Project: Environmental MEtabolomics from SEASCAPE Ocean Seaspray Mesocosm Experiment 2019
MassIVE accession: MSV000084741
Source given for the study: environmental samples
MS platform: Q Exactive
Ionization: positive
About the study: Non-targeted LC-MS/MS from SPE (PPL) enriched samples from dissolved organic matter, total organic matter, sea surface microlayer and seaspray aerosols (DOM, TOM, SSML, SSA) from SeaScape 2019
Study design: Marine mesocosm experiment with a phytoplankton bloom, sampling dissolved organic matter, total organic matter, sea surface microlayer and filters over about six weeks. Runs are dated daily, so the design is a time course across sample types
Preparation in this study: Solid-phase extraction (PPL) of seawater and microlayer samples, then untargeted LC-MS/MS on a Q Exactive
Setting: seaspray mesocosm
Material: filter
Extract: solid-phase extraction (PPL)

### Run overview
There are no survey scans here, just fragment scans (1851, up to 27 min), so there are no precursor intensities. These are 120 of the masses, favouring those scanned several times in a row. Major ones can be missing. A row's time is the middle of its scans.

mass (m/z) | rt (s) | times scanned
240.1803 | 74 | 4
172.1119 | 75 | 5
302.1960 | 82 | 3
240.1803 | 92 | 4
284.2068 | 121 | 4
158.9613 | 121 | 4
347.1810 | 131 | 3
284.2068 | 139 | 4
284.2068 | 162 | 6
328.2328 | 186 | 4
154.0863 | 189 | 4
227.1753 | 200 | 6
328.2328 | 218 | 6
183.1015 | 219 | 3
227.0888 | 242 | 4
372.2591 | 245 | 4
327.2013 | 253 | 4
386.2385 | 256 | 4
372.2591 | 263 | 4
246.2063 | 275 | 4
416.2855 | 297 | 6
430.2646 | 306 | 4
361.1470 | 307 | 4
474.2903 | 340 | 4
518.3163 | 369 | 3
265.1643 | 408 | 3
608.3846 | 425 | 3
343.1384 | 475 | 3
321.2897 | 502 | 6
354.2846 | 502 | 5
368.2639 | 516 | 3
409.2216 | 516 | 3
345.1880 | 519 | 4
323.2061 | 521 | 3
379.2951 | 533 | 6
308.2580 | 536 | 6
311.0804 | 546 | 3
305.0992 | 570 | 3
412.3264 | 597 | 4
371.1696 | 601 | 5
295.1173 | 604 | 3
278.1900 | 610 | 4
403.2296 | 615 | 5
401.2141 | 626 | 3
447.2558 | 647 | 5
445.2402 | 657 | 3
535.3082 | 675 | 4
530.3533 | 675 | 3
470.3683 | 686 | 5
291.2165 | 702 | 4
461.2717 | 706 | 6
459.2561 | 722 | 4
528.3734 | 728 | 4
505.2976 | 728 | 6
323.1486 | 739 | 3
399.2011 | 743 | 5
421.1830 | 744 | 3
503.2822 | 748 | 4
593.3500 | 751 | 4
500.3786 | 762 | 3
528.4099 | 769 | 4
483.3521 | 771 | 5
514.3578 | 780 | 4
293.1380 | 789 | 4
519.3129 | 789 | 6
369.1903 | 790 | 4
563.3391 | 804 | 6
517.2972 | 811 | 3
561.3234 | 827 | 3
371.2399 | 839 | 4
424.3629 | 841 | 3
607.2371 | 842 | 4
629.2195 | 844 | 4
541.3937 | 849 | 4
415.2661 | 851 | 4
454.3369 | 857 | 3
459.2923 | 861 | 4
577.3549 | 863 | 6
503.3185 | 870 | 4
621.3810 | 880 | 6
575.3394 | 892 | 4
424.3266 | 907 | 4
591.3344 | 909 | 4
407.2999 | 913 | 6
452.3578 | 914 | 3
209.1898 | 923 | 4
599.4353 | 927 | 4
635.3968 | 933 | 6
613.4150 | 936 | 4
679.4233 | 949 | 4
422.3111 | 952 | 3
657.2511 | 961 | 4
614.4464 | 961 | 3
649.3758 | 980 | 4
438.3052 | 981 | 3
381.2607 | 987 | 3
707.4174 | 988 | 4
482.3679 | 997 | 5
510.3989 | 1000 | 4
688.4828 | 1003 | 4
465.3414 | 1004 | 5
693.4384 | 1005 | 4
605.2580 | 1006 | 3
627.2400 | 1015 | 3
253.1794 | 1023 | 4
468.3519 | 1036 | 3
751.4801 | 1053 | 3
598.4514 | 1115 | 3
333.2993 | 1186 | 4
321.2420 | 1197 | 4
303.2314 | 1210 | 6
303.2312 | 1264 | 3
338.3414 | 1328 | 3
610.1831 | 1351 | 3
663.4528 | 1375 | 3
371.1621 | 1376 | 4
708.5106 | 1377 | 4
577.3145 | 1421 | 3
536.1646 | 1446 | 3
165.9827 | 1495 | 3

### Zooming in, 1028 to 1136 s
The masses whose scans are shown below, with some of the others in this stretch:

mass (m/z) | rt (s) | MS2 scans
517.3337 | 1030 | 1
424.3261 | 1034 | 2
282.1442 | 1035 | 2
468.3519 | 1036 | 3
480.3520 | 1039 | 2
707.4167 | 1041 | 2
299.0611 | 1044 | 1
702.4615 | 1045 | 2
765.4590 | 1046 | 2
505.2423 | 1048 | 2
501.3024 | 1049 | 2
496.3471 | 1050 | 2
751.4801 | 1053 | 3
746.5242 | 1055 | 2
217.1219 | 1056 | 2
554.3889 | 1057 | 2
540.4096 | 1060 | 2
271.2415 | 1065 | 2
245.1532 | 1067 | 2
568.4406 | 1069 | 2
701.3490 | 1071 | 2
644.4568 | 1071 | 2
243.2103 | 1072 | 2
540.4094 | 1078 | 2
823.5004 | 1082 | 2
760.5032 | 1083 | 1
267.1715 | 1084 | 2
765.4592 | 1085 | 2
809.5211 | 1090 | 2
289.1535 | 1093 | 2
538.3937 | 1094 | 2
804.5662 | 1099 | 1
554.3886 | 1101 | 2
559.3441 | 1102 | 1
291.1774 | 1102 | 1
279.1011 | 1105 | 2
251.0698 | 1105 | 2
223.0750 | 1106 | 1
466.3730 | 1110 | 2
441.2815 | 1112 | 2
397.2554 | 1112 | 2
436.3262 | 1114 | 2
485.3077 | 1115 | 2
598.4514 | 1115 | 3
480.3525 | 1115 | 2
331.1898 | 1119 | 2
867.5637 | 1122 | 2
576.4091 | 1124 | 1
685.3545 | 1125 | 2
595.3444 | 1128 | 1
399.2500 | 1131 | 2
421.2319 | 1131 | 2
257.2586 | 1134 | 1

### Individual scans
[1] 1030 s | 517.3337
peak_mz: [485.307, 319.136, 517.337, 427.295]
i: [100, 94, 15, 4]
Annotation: Neutral losses: CH4O to 485.307. Formula candidates: C25H50NaO9+ 0.62. Top candidate: [M+Na]+ of C25H50O9. If C25H50NaO9+: assigned product ions: 485.307 C24H46NaO8+, 319.136 C12H24NaO8+. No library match.

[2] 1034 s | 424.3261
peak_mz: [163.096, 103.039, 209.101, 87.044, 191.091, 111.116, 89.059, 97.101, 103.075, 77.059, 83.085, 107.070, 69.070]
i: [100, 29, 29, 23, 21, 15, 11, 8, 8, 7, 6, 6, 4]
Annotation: Formula candidates: C21H46NO7+ 0.75. Top candidate: [M+NH4]+ of C21H42O7. If C21H46NO7+: assigned product ions: 209.101 C8H17O6+, 191.091 C8H15O5+, 163.096 C7H15O4+, 111.116 C8H15+, 107.070 C4H11O3+, 103.075 C5H11O2+, 103.039 C4H7O3+, 97.101 C7H13+, 89.059 C4H9O2+, 87.044 C4H7O2+, 83.085 C6H11+, 77.059 C3H9O2+, 69.070 C5H9+. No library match.

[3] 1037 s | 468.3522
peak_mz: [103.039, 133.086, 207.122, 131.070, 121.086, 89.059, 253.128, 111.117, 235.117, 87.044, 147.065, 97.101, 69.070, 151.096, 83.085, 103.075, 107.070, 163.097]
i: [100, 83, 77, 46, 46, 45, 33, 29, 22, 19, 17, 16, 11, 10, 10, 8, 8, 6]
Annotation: Tentative composition C23H50NO8+. The call may need more than this one scan. Estimated probability 0.64.
Peaks: 69.070 C5H9+; 83.085 C6H11+; 87.044 C4H7O2+; 89.059 C4H9O2+; 97.101 C7H13+; 103.039 C4H7O3+; 103.075 C5H11O2+; 107.070 C4H11O3+; 111.117 C8H15+; 121.086 C5H13O3+; 131.070 C6H11O3+; 133.086 C6H13O3+; 147.065 C6H11O4+; 151.096 C6H15O4+; 163.097 C7H15O4+; 207.122 C9H19O5+; 235.117 C10H19O6+; 253.128 C10H21O7+

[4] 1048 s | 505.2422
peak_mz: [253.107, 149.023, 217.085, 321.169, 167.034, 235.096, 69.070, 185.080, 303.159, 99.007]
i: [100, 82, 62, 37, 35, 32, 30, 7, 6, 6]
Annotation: Tentative composition C27H37O9+. Estimated probability 0.64.
Peaks: 69.070 C5H9+; 99.007 C4H3O3+; 149.023 C8H5O3+; 167.034 C8H7O4+; 185.080 C9H13O4+; 217.085 C13H13O3+; 235.096 C13H15O4+; 253.107 C13H17O5+; 303.159 C18H23O4+; 321.169 C18H25O5+ loss of C9H12O4

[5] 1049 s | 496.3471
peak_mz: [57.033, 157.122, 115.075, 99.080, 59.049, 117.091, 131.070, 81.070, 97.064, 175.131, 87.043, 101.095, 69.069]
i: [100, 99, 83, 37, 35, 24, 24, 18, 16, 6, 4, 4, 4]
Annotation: Ion C24H50NO9+, likely [M+NH4]+ of C24H46O9; structure open. Estimated probability 0.99.
Peaks: 57.033 C3H5O+; 59.049 C3H7O+; 69.069 C5H9+; 81.070 C6H9+; 97.064 C6H9O+; 99.080 C6H11O+; 101.095 C6H13O+; 115.075 C6H11O2+; 117.091 C6H13O2+; 131.070 C6H11O3+; 157.122 C9H17O2+

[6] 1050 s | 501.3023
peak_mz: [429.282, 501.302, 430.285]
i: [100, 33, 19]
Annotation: Comes out with scan 5, and the two masses fit one molecule, C24H46O9, as [M+NH4]+ there and [M+Na]+ here. So this ion is probably C24H46NaO9+.
Peaks: 429.282 C21H42NaO7+ loss of C3H4O2; 501.302 precursor

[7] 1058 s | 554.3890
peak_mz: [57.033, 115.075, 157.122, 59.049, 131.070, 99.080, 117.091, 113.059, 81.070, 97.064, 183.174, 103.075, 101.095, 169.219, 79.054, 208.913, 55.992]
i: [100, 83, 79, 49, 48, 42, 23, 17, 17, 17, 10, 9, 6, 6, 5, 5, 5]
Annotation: Ion C27H56NO10+, likely [M+NH4]+ of C27H52O10; structure open. Estimated probability 0.96.
Peaks: 57.033 C3H5O+; 59.049 C3H7O+; 79.054 C6H7+; 81.070 C6H9+; 97.064 C6H9O+; 99.080 C6H11O+; 101.095 C6H13O+; 103.075 C5H11O2+; 113.059 C6H9O2+; 115.075 C6H11O2+; 117.091 C6H13O2+; 131.070 C6H11O3+; 157.122 C9H17O2+; 183.174 C12H23O+

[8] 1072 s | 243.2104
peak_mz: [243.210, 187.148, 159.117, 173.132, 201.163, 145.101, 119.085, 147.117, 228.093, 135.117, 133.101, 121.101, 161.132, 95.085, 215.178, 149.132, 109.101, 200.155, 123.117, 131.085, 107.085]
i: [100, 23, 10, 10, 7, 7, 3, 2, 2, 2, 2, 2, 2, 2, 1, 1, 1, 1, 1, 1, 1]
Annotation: The ion is C18H27+. Estimated probability 1.00.
Chance of each structure for C18H28O [M+H-H2O]+: 0.04 CCC=CCC=CCC=CC=CC(O)CC=CCC (in silico); 0.03 CCC=CCC=CC=CC(O)CC=CCC=CCC (in silico); 0.03 CCC=CCC=CCC=CCC=CC=CC(O)CC (in silico); 0.90 something else
Peaks: 95.085 C7H11+ loss of C11H16; 107.085 C8H11+ loss of C10H16; 109.101 C8H13+ loss of C10H14; 119.085 C9H11+ loss of C9H16; 121.101 C9H13+ loss of C9H14; 123.117 C9H15+ loss of C9H12; 131.085 C10H11+ loss of C8H16; 133.101 C10H13+ loss of C8H14; 135.117 C10H15+ loss of C8H12; 145.101 C11H13+ loss of C7H14; 147.117 C11H15+ loss of C7H12; 149.132 C11H17+ loss of C7H10; 159.117 C12H15+ loss of C6H12; 161.132 C12H17+ loss of C6H10; 173.132 C13H17+ loss of C5H10; 187.148 C14H19+ loss of C4H8; 201.163 C15H21+ loss of C3H6; 215.178 C16H23+ loss of C2H4; 243.210 precursor

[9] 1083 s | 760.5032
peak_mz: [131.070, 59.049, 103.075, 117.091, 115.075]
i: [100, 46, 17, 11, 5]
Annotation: Low-mass fragments fit 131.070 C6H11O3+, 117.091 C6H13O2+, 115.075 C6H11O2+, 103.075 C5H11O2+, 59.049 C3H7O+. No formula scored well. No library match.

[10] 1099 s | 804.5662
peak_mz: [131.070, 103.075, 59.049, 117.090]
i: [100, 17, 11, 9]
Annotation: Ion C39H82NO15+, likely [M+NH4]+ of C39H78O15; structure open. Estimated probability 0.76.
Chance of each structure for C39H78O15 [M+NH4]+: 0.07 CC(O)COC(C)COC(C)COC(C)COC(C)COC(C)COC(C)COC(C)COC(C)COC(C)COC(C)COC(C)COC(C)C(=O)O (in silico); 0.06 CC(O)COC(C)COC(C)COC(C)COC(C)COC(C)COC(C)COC(C)COC(C)COC(C)COC(C)COC(C)COCCC(=O)O; 0.87 something else
Peaks: 59.049 C3H7O+; 103.075 C5H11O2+; 117.090 C6H13O2+; 131.070 C6H11O3+

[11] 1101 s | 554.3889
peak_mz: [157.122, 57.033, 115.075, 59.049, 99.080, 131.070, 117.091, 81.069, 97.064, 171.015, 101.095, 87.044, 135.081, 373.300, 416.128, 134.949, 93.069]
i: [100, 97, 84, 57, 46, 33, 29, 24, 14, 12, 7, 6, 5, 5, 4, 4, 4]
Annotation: Ion C27H56NO10+, likely [M+NH4]+ of C27H52O10; structure open. Estimated probability 0.96.
Peaks: 57.033 C3H5O+; 59.049 C3H7O+; 81.069 C6H9+; 87.044 C4H7O2+; 93.069 C7H9+; 97.064 C6H9O+; 99.080 C6H11O+; 101.095 C6H13O+; 115.075 C6H11O2+; 117.091 C6H13O2+; 131.070 C6H11O3+; 135.081 C9H11O+; 157.122 C9H17O2+

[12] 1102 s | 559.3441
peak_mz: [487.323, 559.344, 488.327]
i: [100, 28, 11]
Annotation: Appears at about the same time as scan 11, and together they fit one molecule, C27H52O10, as [M+NH4]+ there and [M+Na]+ here. The ion is then C27H52NaO10+.
Peaks: 487.323 C24H48NaO8+ loss of C3H4O2; 559.344 precursor

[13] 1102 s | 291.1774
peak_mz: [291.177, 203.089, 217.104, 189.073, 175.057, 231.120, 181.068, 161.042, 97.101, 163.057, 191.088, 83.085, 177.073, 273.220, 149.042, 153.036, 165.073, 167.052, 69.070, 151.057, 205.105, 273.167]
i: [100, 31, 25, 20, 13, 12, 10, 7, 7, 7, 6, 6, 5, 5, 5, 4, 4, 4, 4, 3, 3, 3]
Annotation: Tentative composition C18H27OS+. Estimated probability 0.90.
Peaks: 69.070 C5H9+; 83.085 C6H11+; 97.101 C7H13+ loss of C11H14OS; 149.042 C9H9S+ loss of C9H18O; 151.057 C9H11S+ loss of C9H16O; 153.036 C8H9OS+ loss of C10H18; 161.042 C10H9S+ loss of C8H18O; 163.057 C10H11S+ loss of C8H16O; 165.073 C10H13S+ loss of C8H14O; 167.052 C9H11OS+ loss of C9H16; 175.057 C11H11S+ loss of C7H16O; 177.073 C11H13S+ loss of C7H14O; 181.068 C10H13OS+ loss of C8H14; 189.073 C12H13S+ loss of C6H14O; 191.088 C12H15S+ loss of C6H12O; 203.089 C13H15S+ loss of C5H12O; 205.105 C13H17S+ loss of C5H10O; 217.104 C14H17S+ loss of C4H10O; 231.120 C15H19S+ loss of C3H8O; 273.167 C18H25S+ loss of H2O; 291.177 precursor

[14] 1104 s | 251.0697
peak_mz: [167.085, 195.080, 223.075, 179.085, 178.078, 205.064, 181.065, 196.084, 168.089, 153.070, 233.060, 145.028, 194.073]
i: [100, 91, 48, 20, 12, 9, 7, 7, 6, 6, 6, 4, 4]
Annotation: The ion is C16H11O3+. Estimated probability 1.00.
Peaks: 145.028 C9H5O2+ loss of C7H6O; 153.070 C12H9+ loss of C4H2O3; 167.085 C13H11+ loss of C3O3; 178.078 C14H10+•; 179.085 C14H11+ loss of C2O3; 181.065 C13H9O+ loss of C3H2O2; 195.080 C14H11O+ loss of C2O2; 205.064 C15H9O+ loss of CH2O2; 223.075 C15H11O2+ loss of CO; 233.060 C16H9O2+ loss of H2O

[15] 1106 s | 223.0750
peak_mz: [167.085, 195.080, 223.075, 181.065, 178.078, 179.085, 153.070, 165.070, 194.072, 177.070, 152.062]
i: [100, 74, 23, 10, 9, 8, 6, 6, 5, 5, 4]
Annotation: The ion is C15H11O2+. Estimated probability 1.00.
Peaks: 153.070 C12H9+ loss of C3H2O2; 165.070 C13H9+ loss of C2H2O2; 167.085 C13H11+ loss of C2O2; 177.070 C14H9+ loss of CH2O2; 179.085 C14H11+ loss of CO2; 181.065 C13H9O+ loss of C2H2O; 195.080 C14H11O+ loss of CO; 223.075 precursor

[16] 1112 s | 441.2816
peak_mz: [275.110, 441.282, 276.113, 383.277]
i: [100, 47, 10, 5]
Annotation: Ion C22H42NaO7+, likely [M+Na]+ of C22H42O7; structure open. This ion alone may not settle the call. Estimated probability 0.90.
Peaks: 275.110 C10H20NaO7+ loss of C12H22; 383.277 C20H40NaO5+ loss of C2H2O2; 441.282 precursor

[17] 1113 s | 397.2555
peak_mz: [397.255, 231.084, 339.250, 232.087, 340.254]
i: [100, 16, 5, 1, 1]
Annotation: Tentative composition C20H38NaO6+. This ion alone may not settle the call. Estimated probability 0.85.
Peaks: 231.084 C8H16NaO6+ loss of C12H22; 339.250 C18H36NaO4+ loss of C2H2O2; 397.255 precursor

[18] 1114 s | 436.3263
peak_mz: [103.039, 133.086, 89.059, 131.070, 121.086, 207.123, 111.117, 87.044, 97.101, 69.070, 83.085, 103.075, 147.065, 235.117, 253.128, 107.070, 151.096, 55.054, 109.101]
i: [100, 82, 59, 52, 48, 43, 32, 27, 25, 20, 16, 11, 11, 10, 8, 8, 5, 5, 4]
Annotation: Elutes with scan 16, and the two masses fit one molecule, C22H42O7, as [M+Na]+ there and [M+NH4]+ here. So this ion is probably C22H46NO7+.
Peaks: 55.054 C4H7+; 69.070 C5H9+; 83.085 C6H11+; 87.044 C4H7O2+; 89.059 C4H9O2+; 97.101 C7H13+; 103.039 C4H7O3+; 103.075 C5H11O2+; 107.070 C4H11O3+; 109.101 C8H13+; 111.117 C8H15+; 121.086 C5H13O3+; 131.070 C6H11O3+; 133.086 C6H13O3+; 147.065 C6H11O4+; 151.096 C6H15O4+; 207.123 C9H19O5+; 235.117 C10H19O6+; 253.128 C10H21O7+ loss of C12H25N

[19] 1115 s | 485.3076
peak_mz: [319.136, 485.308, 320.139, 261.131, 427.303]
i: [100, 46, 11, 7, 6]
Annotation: Ion C24H46NaO8+, likely [M+Na]+ of C24H46O8; structure open. This ion alone may not settle the call. Estimated probability 0.89.
Peaks: 261.131 C10H22NaO6+; 319.136 C12H24NaO8+ loss of C12H22; 427.303 C22H44NaO6+ loss of C2H2O2; 485.308 precursor

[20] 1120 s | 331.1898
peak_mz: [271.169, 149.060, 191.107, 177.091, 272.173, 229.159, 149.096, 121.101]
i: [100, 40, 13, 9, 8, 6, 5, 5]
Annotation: Ion C20H27O4+, likely [M+H]+ of C20H26O4; structure open. Estimated probability 0.84.
Peaks: 121.101 C9H13+; 149.060 C9H9O2+ loss of C11H18O2; 149.096 C10H13O+ loss of C10H14O3; 177.091 C11H13O2+ loss of C9H14O2; 191.107 C12H15O2+ loss of C8H12O2; 229.159 C16H21O+ loss of C4H6O3; 271.169 C18H23O2+ loss of C2H4O2

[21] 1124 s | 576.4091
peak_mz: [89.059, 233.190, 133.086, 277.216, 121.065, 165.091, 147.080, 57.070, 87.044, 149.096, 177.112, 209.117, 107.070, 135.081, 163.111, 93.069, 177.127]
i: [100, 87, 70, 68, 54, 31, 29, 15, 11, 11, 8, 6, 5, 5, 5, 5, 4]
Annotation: [M+NH4]+ of C30H54O9; best candidate, uncertain: Anapoe-X-114, CC(C)(C)CC(C)(C)c1ccc(OCCOCCOCCOCCOCCOCCOCCOCCO)cc1. Estimated probability 0.51.
Chance of each structure for C30H54O9 [M+NH4]+: 0.51 Anapoe-X-114, CC(C)(C)CC(C)(C)c1ccc(OCCOCCOCCOCCOCCOCCOCCOCCO)cc1; 0.11 CCCCCCCCc1ccc(OCCOCCOCCOCCOCCOCCOCCOCCO)cc1; 0.38 something else
Peaks: 57.070 C4H9+; 87.044 C4H7O2+; 89.059 C4H9O2+; 93.069 C7H9+; 107.070 C4H11O3+; 121.065 C8H9O+; 133.086 C6H13O3+; 135.081 C9H11O+; 147.080 C10H11O+; 149.096 C10H13O+; 163.111 C11H15O+; 165.091 C10H13O2+; 177.112 C8H17O4+; 177.127 C12H17O+; 209.117 C12H17O3+; 233.190 C16H25O+; 277.216 C18H29O2+

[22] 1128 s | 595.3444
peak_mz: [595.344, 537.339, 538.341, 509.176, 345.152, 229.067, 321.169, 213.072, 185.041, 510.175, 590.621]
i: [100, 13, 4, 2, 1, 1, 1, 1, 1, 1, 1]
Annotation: Ion C30H52NaO10+, likely [M+Na]+ of C30H52O10; structure open. Estimated probability 0.95.
Chance of each structure for C30H52O10 [M+Na]+: 0.34 CCCCCCCCc1ccc(OCCOCCOCCOCCOCCOCCOCCOCC(=O)O)cc1; 0.10 CC(C)(C)CC(C)(C)c1ccc(OCCOCCOCCOCCOCCOCCOCCOCC(=O)O)cc1 (in silico); 0.56 something else
Peaks: 185.041 C6H10NaO5+; 213.072 C8H14NaO5+; 321.169 C18H25O5+; 345.152 C14H26NaO8+; 537.339 C28H50NaO8+ loss of C2H2O2; 595.344 precursor

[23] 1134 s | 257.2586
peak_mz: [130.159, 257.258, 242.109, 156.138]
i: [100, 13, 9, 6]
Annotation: Low-mass fragments fit 156.138 C9H18NO+, 130.159 C8H20N+. Formula candidates: C15H33N2O+ 0.28. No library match.

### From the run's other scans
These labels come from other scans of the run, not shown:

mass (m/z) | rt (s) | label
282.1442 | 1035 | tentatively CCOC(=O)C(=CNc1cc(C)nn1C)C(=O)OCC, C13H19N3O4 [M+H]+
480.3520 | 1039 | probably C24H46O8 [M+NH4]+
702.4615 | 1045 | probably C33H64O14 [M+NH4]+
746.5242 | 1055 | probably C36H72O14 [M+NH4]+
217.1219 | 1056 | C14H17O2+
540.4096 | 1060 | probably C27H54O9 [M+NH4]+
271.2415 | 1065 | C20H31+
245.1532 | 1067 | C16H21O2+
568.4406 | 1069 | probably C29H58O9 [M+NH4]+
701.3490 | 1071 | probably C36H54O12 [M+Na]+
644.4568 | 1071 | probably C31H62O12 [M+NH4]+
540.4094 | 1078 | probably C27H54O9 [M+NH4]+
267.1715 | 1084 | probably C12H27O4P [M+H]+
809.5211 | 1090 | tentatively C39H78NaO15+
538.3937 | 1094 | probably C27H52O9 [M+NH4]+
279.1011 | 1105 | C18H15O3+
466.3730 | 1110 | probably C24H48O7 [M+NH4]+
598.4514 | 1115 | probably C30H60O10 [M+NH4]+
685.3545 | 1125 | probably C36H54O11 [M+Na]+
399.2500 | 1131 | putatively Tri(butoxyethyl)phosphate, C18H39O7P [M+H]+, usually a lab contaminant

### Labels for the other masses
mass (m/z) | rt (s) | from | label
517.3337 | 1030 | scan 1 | no label
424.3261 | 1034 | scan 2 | no label
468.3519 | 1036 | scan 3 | tentatively C23H50NO8+
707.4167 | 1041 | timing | probably [M+Na]+ of the molecule that gives 702.4615 (C33H64O14)
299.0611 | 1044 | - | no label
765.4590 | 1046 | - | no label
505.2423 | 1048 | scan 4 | tentatively C27H37O9+
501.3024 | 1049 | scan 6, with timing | probably [M+Na]+ of the molecule that gives 496.3471 (C24H46O9)
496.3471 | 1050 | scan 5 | probably C24H46O9 [M+NH4]+
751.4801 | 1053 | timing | probably [M+Na]+ of the molecule that gives 746.5242 (C36H72O14)
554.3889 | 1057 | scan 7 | probably C27H52O10 [M+NH4]+
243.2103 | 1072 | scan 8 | C18H27+
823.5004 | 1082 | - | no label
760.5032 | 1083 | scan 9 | no label
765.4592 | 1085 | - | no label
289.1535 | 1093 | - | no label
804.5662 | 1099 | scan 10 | probably C39H78O15 [M+NH4]+
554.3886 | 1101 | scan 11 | probably C27H52O10 [M+NH4]+
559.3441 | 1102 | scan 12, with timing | probably [M+Na]+ of the molecule that gives 554.3886 (C27H52O10)
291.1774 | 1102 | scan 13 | tentatively C18H27OS+
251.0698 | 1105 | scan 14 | C16H11O3+
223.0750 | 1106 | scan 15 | C15H11O2+
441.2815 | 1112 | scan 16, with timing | probably [M+Na]+ of the molecule that gives 436.3262 (C22H42O7)
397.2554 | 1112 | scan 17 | tentatively C20H38NaO6+
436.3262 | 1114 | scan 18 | probably C22H42O7 [M+NH4]+
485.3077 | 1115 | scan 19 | probably C24H46O8 [M+Na]+
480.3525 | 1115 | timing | probably [M+NH4]+ of the molecule that gives 485.3077 (C24H46O8)
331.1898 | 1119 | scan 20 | probably C20H26O4 [M+H]+
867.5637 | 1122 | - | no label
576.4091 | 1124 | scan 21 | tentatively Anapoe-X-114, C30H54O9 [M+NH4]+, usually a lab contaminant
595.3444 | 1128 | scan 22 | probably C30H52O10 [M+Na]+
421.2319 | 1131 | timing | probably [M+Na]+ of the molecule that gives 399.2500 (putatively Tri(butoxyethyl)phosphate), usually a lab contaminant
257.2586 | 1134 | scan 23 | no label

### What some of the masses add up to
- At 1045 s, 2 masses probably come from one molecule, C33H64O14: 702.4615 [M+NH4]+ and 707.4167 [M+Na]+.
- At 1050 s, 2 masses probably come from one molecule, C24H46O9: 496.3471 [M+NH4]+ and 501.3024 [M+Na]+.
- At 1055 s, 2 masses probably come from one molecule, C36H72O14: 746.5242 [M+NH4]+ and 751.4801 [M+Na]+.
- At 1101 s, 2 masses probably come from one molecule, C27H52O10: 554.3886 [M+NH4]+ and 559.3441 [M+Na]+.
- At 1114 s, 2 masses probably come from one molecule, C22H42O7: 436.3262 [M+NH4]+ and 441.2815 [M+Na]+.
- At 1115 s, 2 masses probably come from one molecule, C24H46O8: 485.3077 [M+Na]+ and 480.3525 [M+NH4]+.
- At 1131 s, 2 masses probably come from one molecule, putatively Tri(butoxyethyl)phosphate (C18H39O7P), usually a lab contaminant: 399.2500 [M+H]+ and 421.2319 [M+Na]+.